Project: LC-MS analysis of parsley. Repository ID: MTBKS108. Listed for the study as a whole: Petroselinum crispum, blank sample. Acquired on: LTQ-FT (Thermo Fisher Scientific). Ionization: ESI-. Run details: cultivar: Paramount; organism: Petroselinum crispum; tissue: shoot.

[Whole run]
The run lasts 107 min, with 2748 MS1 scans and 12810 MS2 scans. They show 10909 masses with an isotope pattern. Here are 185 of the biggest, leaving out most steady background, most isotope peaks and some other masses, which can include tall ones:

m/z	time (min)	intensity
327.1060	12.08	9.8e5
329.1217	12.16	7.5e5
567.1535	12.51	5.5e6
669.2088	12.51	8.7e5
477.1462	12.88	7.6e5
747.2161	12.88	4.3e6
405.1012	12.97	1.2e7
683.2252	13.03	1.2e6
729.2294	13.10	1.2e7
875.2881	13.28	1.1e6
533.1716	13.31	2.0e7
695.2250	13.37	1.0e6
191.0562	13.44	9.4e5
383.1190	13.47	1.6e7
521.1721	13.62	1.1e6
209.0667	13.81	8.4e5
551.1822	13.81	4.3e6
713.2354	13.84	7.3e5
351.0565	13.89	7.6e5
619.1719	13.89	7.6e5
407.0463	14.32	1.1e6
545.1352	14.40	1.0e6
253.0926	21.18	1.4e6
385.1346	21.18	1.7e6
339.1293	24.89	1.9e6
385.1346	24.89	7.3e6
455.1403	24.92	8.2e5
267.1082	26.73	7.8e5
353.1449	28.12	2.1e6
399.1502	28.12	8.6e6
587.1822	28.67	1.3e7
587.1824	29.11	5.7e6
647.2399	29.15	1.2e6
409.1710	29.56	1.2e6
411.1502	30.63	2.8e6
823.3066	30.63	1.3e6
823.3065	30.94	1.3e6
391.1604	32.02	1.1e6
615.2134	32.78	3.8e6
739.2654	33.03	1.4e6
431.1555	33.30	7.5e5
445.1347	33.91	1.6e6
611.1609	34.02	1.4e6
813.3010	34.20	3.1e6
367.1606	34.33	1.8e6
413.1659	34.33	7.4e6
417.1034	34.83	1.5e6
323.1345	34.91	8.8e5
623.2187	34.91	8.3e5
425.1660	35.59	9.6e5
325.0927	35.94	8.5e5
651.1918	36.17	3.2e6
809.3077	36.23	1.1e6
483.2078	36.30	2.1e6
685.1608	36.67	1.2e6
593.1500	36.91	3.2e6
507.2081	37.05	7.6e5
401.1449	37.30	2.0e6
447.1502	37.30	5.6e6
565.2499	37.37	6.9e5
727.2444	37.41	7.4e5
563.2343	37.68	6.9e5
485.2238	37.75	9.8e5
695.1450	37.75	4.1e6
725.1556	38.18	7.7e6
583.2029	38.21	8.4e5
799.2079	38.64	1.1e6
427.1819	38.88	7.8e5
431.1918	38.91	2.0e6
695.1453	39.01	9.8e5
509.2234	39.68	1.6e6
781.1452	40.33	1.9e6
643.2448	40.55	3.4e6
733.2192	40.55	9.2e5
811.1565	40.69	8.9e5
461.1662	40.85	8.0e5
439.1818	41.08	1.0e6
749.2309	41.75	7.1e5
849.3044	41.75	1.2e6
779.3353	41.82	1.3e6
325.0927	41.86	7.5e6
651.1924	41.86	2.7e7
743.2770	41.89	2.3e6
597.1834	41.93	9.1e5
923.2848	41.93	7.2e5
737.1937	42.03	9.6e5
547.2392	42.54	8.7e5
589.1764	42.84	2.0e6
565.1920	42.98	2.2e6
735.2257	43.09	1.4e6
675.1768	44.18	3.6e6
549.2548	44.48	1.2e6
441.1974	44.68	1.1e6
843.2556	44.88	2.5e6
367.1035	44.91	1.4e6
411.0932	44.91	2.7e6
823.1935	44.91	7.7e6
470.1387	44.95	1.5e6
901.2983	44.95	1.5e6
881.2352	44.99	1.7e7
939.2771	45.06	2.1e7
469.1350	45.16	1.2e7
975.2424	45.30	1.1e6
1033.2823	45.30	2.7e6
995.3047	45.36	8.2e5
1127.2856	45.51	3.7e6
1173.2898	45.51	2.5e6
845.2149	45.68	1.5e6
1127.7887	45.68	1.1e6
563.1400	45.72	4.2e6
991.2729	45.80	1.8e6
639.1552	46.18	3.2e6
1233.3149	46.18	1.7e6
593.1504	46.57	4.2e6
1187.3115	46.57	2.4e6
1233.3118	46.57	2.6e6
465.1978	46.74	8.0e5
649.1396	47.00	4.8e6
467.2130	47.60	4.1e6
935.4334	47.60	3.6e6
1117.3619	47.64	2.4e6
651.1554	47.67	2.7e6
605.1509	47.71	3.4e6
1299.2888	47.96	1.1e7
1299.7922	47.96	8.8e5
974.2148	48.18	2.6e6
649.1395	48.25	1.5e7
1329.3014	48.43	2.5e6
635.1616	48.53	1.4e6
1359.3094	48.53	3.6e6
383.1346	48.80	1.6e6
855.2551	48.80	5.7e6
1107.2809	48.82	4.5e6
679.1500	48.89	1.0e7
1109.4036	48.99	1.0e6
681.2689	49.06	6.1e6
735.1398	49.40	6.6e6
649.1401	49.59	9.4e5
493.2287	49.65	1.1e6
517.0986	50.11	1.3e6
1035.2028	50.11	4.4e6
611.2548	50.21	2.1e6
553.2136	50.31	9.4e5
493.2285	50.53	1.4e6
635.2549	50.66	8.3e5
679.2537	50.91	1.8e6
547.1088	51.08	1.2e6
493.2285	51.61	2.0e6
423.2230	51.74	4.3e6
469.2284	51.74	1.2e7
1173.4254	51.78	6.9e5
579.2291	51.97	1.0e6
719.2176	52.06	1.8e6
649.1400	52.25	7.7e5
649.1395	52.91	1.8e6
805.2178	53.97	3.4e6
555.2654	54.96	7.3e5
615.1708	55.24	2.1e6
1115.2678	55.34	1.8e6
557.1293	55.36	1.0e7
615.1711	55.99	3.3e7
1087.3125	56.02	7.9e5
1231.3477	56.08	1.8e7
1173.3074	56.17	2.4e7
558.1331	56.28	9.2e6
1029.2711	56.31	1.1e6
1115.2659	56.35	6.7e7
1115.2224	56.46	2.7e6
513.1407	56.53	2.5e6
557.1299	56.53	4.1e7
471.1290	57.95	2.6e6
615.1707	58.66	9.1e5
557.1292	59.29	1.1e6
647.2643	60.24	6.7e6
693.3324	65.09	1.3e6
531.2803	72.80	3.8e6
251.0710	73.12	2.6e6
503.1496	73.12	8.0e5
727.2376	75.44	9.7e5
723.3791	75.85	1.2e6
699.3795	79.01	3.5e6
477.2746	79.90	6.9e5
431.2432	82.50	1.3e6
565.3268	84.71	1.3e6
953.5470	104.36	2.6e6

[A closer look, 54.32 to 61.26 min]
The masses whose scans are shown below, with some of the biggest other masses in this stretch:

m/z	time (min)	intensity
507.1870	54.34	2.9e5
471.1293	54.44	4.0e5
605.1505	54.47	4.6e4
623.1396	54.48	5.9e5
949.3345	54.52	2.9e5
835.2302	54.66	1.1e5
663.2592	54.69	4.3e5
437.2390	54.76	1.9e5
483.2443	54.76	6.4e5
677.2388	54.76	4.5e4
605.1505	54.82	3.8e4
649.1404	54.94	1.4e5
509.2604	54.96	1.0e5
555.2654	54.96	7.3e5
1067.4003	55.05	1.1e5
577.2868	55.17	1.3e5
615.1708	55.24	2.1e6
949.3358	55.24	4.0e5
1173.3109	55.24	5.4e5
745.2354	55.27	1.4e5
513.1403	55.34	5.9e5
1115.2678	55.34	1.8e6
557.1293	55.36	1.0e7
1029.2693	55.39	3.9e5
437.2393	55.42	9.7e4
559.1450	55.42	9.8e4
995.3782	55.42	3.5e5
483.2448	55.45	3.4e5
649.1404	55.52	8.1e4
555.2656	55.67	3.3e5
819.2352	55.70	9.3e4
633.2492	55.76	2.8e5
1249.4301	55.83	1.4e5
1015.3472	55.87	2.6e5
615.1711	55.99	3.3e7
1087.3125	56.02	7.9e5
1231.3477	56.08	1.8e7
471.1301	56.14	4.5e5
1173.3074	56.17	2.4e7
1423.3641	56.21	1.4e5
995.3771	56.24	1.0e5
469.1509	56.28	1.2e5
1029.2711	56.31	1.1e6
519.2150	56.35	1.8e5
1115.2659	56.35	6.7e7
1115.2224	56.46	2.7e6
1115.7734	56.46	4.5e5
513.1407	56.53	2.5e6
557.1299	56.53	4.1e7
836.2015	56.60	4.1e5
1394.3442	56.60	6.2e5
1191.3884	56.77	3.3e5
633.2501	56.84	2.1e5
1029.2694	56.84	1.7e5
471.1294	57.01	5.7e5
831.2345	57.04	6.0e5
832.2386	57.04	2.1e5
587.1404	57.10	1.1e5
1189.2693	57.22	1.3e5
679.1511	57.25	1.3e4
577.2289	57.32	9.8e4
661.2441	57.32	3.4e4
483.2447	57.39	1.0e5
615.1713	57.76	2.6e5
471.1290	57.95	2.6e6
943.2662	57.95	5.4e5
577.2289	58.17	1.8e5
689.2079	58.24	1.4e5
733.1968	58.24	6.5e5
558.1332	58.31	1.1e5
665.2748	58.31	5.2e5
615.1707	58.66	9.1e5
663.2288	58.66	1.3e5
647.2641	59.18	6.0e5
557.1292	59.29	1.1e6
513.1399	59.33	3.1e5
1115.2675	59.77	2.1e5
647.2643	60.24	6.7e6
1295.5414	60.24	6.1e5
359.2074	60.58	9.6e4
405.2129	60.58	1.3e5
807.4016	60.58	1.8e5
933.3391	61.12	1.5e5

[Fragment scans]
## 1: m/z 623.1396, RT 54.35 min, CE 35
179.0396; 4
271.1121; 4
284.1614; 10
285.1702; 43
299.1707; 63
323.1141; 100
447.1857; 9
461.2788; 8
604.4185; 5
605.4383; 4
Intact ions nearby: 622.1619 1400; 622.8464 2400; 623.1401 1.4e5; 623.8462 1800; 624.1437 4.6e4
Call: Tentative composition C31H27O14-.

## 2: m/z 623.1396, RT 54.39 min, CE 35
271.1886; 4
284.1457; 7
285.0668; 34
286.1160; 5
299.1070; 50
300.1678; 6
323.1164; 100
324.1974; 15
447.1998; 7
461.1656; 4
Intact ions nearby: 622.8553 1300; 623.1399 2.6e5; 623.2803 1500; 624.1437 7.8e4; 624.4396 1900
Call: Tentative composition C31H27O14-. This scan alone may not settle the call.

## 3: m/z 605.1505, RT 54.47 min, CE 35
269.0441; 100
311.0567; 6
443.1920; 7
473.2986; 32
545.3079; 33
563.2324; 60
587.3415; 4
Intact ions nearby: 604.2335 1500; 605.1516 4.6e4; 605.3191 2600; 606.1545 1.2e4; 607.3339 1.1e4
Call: Tentative composition C28H29O15-. Some main peaks are unassigned, so the spectrum may be mixed.

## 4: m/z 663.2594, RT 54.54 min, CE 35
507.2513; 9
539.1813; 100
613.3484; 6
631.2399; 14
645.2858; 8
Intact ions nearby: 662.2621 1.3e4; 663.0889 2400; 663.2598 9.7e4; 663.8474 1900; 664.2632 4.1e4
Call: Ranked ion formulas (unconfirmed): C32H43N2O11S- 0.10.

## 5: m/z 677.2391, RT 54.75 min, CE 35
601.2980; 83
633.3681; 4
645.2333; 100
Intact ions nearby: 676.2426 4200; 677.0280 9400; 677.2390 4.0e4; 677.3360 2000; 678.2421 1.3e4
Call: No confident match or formula.

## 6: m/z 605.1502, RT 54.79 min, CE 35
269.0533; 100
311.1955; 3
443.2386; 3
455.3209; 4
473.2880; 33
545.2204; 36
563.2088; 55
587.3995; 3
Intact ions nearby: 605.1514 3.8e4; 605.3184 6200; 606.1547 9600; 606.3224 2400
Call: Tentative composition C28H29O15-. This scan alone may not settle the call. Some main peaks are unassigned, so the spectrum may be mixed.

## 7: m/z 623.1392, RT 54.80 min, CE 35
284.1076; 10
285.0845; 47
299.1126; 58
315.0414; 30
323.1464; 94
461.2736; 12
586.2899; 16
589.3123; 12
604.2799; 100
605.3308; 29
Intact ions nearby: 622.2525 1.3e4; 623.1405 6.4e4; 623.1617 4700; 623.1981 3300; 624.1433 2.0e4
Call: Tentative composition C31H27O14-. This scan alone may not settle the call.

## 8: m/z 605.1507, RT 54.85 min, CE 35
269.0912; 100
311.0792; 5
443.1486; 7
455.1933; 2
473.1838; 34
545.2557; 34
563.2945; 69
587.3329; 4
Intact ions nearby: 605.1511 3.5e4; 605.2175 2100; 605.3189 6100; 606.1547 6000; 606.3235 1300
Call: Tentative composition C28H29O15-. This scan alone may not settle the call. Some main peaks are unassigned, so the spectrum may be mixed.

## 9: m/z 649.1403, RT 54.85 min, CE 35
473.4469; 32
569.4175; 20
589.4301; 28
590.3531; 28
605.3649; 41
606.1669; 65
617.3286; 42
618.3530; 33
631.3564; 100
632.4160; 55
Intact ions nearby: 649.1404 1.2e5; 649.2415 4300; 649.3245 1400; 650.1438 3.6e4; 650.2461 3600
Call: Tentative composition C29H29O17-. Some main peaks are unassigned, so the spectrum may be mixed.

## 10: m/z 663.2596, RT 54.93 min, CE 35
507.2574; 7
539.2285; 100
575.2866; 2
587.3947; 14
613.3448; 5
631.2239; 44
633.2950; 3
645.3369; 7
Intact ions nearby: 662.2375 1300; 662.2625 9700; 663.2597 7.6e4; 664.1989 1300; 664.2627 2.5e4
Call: Ranked ion formulas (unconfirmed): C32H43N2O11S- 0.38.

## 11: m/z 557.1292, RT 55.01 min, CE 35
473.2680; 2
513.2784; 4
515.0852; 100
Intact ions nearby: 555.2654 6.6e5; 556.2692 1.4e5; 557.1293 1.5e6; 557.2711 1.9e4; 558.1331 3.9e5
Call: Ranked ion formulas (unconfirmed): C27H25O13- 0.73. The first would be C27H26O13 as [M-H]-.

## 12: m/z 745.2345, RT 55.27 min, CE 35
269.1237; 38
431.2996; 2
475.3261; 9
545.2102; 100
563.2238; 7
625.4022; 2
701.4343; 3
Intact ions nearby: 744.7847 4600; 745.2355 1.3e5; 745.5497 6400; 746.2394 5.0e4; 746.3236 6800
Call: Ranked ion formulas (unconfirmed): C28H47N2O17P2- 0.21.

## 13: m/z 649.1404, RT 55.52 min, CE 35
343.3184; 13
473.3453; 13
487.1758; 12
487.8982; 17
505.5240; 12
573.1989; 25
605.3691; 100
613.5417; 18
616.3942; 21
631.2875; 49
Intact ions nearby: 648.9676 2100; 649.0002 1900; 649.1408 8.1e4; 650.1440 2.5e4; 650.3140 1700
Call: Tentative composition C29H29O17-. Some main peaks are unassigned, so the spectrum may be mixed.

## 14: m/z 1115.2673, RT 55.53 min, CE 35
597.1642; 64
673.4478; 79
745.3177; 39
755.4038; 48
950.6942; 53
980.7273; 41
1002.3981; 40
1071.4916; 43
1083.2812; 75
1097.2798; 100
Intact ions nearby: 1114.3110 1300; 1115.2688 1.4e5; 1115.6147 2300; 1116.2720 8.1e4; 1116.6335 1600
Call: Tentative composition C54H51O26-. Some main peaks are unassigned, so the spectrum may be mixed.

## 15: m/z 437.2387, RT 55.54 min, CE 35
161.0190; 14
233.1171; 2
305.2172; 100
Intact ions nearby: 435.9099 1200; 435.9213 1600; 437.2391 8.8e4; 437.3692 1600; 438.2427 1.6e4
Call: Tentative composition C20H37O10-. This scan alone may not settle the call.

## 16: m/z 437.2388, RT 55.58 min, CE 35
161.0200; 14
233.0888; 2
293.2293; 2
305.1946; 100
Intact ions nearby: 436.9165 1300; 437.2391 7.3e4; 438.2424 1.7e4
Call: Tentative composition C20H37O10-. This scan alone may not settle the call.

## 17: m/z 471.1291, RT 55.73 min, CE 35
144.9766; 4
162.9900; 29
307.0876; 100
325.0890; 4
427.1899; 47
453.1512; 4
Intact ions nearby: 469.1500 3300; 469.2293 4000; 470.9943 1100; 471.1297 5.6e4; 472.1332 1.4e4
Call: Composition C24H23O10-; not identified further. This scan alone may not settle the call. Some main peaks are unassigned, so the spectrum may be mixed.

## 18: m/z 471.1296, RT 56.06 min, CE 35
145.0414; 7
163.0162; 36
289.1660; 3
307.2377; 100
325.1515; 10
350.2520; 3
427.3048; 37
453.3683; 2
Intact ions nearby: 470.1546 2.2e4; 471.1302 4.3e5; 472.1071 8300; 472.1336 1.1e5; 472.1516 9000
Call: Composition C24H23O10-; not identified further. This scan alone may not settle the call. Some main peaks are unassigned, so the spectrum may be mixed.

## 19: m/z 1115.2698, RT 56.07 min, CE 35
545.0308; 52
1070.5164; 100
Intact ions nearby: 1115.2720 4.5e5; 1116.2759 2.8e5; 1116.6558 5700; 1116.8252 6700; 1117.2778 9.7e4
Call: Tentative composition C54H51O26-. This scan alone may not settle the call. Some main peaks are unassigned, so the spectrum may be mixed.

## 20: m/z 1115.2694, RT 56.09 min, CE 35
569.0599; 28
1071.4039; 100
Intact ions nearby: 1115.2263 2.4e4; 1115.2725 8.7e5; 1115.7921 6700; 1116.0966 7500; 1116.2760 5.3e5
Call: Tentative composition C54H51O26-. This scan alone may not settle the call. Some main peaks are unassigned, so the spectrum may be mixed.

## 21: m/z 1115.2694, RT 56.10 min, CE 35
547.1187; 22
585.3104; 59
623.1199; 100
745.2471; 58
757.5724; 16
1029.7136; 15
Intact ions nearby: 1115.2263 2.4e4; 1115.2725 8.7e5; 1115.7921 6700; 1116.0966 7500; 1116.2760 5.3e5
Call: Tentative composition C54H51O26-. This scan alone may not settle the call.
Peak assignments:
  623.1199: C34H23O12-

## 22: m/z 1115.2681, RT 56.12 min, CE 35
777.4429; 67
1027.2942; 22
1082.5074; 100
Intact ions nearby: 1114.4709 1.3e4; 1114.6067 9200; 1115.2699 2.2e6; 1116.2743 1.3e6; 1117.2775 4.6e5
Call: Tentative composition C54H51O26-. This scan alone may not settle the call. Some main peaks are unassigned, so the spectrum may be mixed.

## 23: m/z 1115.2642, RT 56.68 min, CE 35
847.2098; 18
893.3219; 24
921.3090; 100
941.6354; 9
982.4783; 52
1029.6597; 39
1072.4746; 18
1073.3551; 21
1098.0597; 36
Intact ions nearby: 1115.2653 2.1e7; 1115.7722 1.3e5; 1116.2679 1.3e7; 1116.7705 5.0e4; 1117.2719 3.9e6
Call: Tentative composition C54H51O26-. This scan alone may not settle the call. Some main peaks are unassigned, so the spectrum may be mixed.

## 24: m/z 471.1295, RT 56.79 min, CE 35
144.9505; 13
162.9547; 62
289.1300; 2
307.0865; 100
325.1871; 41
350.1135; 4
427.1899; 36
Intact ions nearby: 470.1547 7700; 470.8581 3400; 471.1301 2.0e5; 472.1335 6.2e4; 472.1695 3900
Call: Ranked ion formulas (unconfirmed): C16H29N2O10P2- 0.71. The first would be C16H30N2O10P2 as [M-H]-.

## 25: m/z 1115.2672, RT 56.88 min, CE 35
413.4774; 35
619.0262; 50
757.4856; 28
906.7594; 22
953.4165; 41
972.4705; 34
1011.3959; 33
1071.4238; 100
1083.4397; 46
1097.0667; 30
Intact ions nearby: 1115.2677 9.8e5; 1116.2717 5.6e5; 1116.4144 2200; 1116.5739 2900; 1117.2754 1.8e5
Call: Tentative composition C54H51O26-. This scan alone may not settle the call. Some main peaks are unassigned, so the spectrum may be mixed.

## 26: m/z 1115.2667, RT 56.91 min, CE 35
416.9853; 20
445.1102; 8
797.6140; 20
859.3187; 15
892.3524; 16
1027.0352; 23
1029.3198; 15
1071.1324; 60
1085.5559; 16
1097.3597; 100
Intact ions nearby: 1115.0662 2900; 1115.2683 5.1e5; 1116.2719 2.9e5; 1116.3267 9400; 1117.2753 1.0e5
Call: Tentative composition C54H51O26-. This scan alone may not settle the call. Some main peaks are unassigned, so the spectrum may be mixed.

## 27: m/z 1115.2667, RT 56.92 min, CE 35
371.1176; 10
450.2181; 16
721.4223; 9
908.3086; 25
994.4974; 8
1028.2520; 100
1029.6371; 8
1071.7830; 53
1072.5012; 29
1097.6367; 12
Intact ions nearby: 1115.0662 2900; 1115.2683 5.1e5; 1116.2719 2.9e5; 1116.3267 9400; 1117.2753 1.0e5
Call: Tentative composition C54H51O26-. This scan alone may not settle the call.

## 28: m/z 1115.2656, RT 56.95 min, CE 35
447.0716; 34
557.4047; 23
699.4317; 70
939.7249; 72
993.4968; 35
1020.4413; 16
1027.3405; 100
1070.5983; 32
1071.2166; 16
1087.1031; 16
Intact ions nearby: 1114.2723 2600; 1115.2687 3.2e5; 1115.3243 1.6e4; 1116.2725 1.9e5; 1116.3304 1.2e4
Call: Tentative composition C54H51O26-. This scan alone may not settle the call. Some main peaks are unassigned, so the spectrum may be mixed.

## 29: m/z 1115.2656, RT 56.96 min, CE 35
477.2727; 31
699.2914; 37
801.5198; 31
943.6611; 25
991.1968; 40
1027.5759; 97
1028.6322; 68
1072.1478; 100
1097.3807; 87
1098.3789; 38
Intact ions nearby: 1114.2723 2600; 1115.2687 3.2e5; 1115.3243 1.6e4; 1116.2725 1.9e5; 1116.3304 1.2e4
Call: Tentative composition C54H51O26-. This scan alone may not settle the call. Some main peaks are unassigned, so the spectrum may be mixed.

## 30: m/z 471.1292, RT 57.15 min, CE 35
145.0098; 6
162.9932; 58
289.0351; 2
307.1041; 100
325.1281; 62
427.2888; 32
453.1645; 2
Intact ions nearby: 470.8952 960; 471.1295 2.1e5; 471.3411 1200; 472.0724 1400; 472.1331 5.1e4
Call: Composition C24H23O10-; not identified further. This scan alone may not settle the call.

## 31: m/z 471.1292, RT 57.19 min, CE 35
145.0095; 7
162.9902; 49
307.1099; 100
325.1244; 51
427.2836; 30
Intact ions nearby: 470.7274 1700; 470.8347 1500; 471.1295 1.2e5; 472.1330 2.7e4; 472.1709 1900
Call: Composition C24H23O10-; not identified further. This scan alone may not settle the call.

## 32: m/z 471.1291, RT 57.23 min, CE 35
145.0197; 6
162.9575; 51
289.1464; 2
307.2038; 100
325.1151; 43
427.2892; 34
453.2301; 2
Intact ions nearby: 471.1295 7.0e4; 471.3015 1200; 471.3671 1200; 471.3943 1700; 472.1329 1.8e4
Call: Composition C24H23O10-; not identified further. This scan alone may not settle the call. Some main peaks are unassigned, so the spectrum may be mixed.

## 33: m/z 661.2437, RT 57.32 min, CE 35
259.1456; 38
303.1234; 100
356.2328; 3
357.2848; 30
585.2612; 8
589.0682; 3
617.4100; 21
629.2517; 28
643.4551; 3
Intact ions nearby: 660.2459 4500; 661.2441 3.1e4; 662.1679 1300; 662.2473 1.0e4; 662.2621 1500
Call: Unassigned.

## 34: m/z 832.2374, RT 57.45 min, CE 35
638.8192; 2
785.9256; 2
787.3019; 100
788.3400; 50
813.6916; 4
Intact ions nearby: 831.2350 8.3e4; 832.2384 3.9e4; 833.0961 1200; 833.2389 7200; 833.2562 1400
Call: Tentative composition C39H43O20-. The selected precursor is its M+1 isotope peak.

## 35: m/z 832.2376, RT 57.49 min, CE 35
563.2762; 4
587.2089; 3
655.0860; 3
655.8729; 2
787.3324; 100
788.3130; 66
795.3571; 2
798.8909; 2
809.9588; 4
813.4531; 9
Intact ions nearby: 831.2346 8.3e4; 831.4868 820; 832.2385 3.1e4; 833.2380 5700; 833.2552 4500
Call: Tentative composition C39H43O20-. The selected precursor is its M+1 isotope peak.

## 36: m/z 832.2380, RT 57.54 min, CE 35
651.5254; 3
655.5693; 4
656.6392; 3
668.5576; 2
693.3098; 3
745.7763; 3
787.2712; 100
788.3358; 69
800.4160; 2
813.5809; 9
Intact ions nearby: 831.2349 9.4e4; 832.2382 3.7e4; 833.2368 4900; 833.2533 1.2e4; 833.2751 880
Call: Tentative composition C39H43O20-. The selected precursor is its M+1 isotope peak.

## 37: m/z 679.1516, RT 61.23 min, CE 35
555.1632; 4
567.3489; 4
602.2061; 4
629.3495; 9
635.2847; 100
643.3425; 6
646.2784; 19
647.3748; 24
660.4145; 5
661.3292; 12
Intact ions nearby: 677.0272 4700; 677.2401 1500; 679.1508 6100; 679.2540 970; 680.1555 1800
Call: Tentative composition C30H31O18-. Some main peaks are unassigned, so the spectrum may be mixed.

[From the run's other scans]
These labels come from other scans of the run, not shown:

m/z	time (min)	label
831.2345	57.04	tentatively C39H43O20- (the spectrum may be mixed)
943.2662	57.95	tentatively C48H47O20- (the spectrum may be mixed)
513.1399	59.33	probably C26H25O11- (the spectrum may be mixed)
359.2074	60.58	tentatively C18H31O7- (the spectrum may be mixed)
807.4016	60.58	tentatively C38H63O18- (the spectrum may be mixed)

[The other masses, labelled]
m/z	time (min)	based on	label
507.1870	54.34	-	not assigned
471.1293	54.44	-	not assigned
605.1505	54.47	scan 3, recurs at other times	tentatively C28H29O15- (the spectrum may be mixed) (perhaps background, or a peak's tail)
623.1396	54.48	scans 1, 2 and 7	tentatively C31H27O14-
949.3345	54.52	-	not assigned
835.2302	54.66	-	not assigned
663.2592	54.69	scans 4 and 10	not assigned
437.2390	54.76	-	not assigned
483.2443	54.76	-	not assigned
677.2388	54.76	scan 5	not assigned
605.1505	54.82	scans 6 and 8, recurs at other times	tentatively C28H29O15- (the spectrum may be mixed) (perhaps background, or a peak's tail)
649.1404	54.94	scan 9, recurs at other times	tentatively C29H29O17- (the spectrum may be mixed) (perhaps background, or a peak's tail)
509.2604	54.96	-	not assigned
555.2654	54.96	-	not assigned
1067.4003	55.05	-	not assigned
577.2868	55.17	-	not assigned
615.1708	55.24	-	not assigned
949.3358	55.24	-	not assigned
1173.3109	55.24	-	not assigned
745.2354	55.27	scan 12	not assigned
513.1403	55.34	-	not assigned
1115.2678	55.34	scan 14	tentatively C54H51O26- (the spectrum may be mixed)
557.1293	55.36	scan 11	not assigned
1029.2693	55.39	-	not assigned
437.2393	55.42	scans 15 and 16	tentatively C20H37O10-
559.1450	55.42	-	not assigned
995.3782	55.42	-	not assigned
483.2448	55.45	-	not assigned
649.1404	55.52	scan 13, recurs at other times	tentatively C29H29O17- (the spectrum may be mixed) (perhaps background, or a peak's tail)
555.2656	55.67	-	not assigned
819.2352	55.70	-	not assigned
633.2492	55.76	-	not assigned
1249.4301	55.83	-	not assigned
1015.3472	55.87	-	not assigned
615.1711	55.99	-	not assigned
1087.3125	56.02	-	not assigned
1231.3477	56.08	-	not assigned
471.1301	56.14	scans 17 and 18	probably C24H23O10- (the spectrum may be mixed)
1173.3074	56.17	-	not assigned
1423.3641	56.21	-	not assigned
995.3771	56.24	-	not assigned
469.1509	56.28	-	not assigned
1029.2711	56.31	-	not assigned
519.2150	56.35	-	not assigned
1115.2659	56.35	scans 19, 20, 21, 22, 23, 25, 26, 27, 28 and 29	tentatively C54H51O26- (the spectrum may be mixed)
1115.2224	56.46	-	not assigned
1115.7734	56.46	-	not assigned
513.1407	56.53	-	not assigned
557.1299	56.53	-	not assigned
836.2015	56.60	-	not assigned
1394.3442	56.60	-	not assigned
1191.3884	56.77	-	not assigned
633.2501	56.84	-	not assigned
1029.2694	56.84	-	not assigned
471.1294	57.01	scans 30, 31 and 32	probably C24H23O10-
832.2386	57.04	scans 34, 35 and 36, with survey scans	probably an isotope peak of 831.2345
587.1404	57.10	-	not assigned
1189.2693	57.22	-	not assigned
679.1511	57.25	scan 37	tentatively C30H31O18- (the spectrum may be mixed)
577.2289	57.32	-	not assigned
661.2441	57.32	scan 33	not assigned
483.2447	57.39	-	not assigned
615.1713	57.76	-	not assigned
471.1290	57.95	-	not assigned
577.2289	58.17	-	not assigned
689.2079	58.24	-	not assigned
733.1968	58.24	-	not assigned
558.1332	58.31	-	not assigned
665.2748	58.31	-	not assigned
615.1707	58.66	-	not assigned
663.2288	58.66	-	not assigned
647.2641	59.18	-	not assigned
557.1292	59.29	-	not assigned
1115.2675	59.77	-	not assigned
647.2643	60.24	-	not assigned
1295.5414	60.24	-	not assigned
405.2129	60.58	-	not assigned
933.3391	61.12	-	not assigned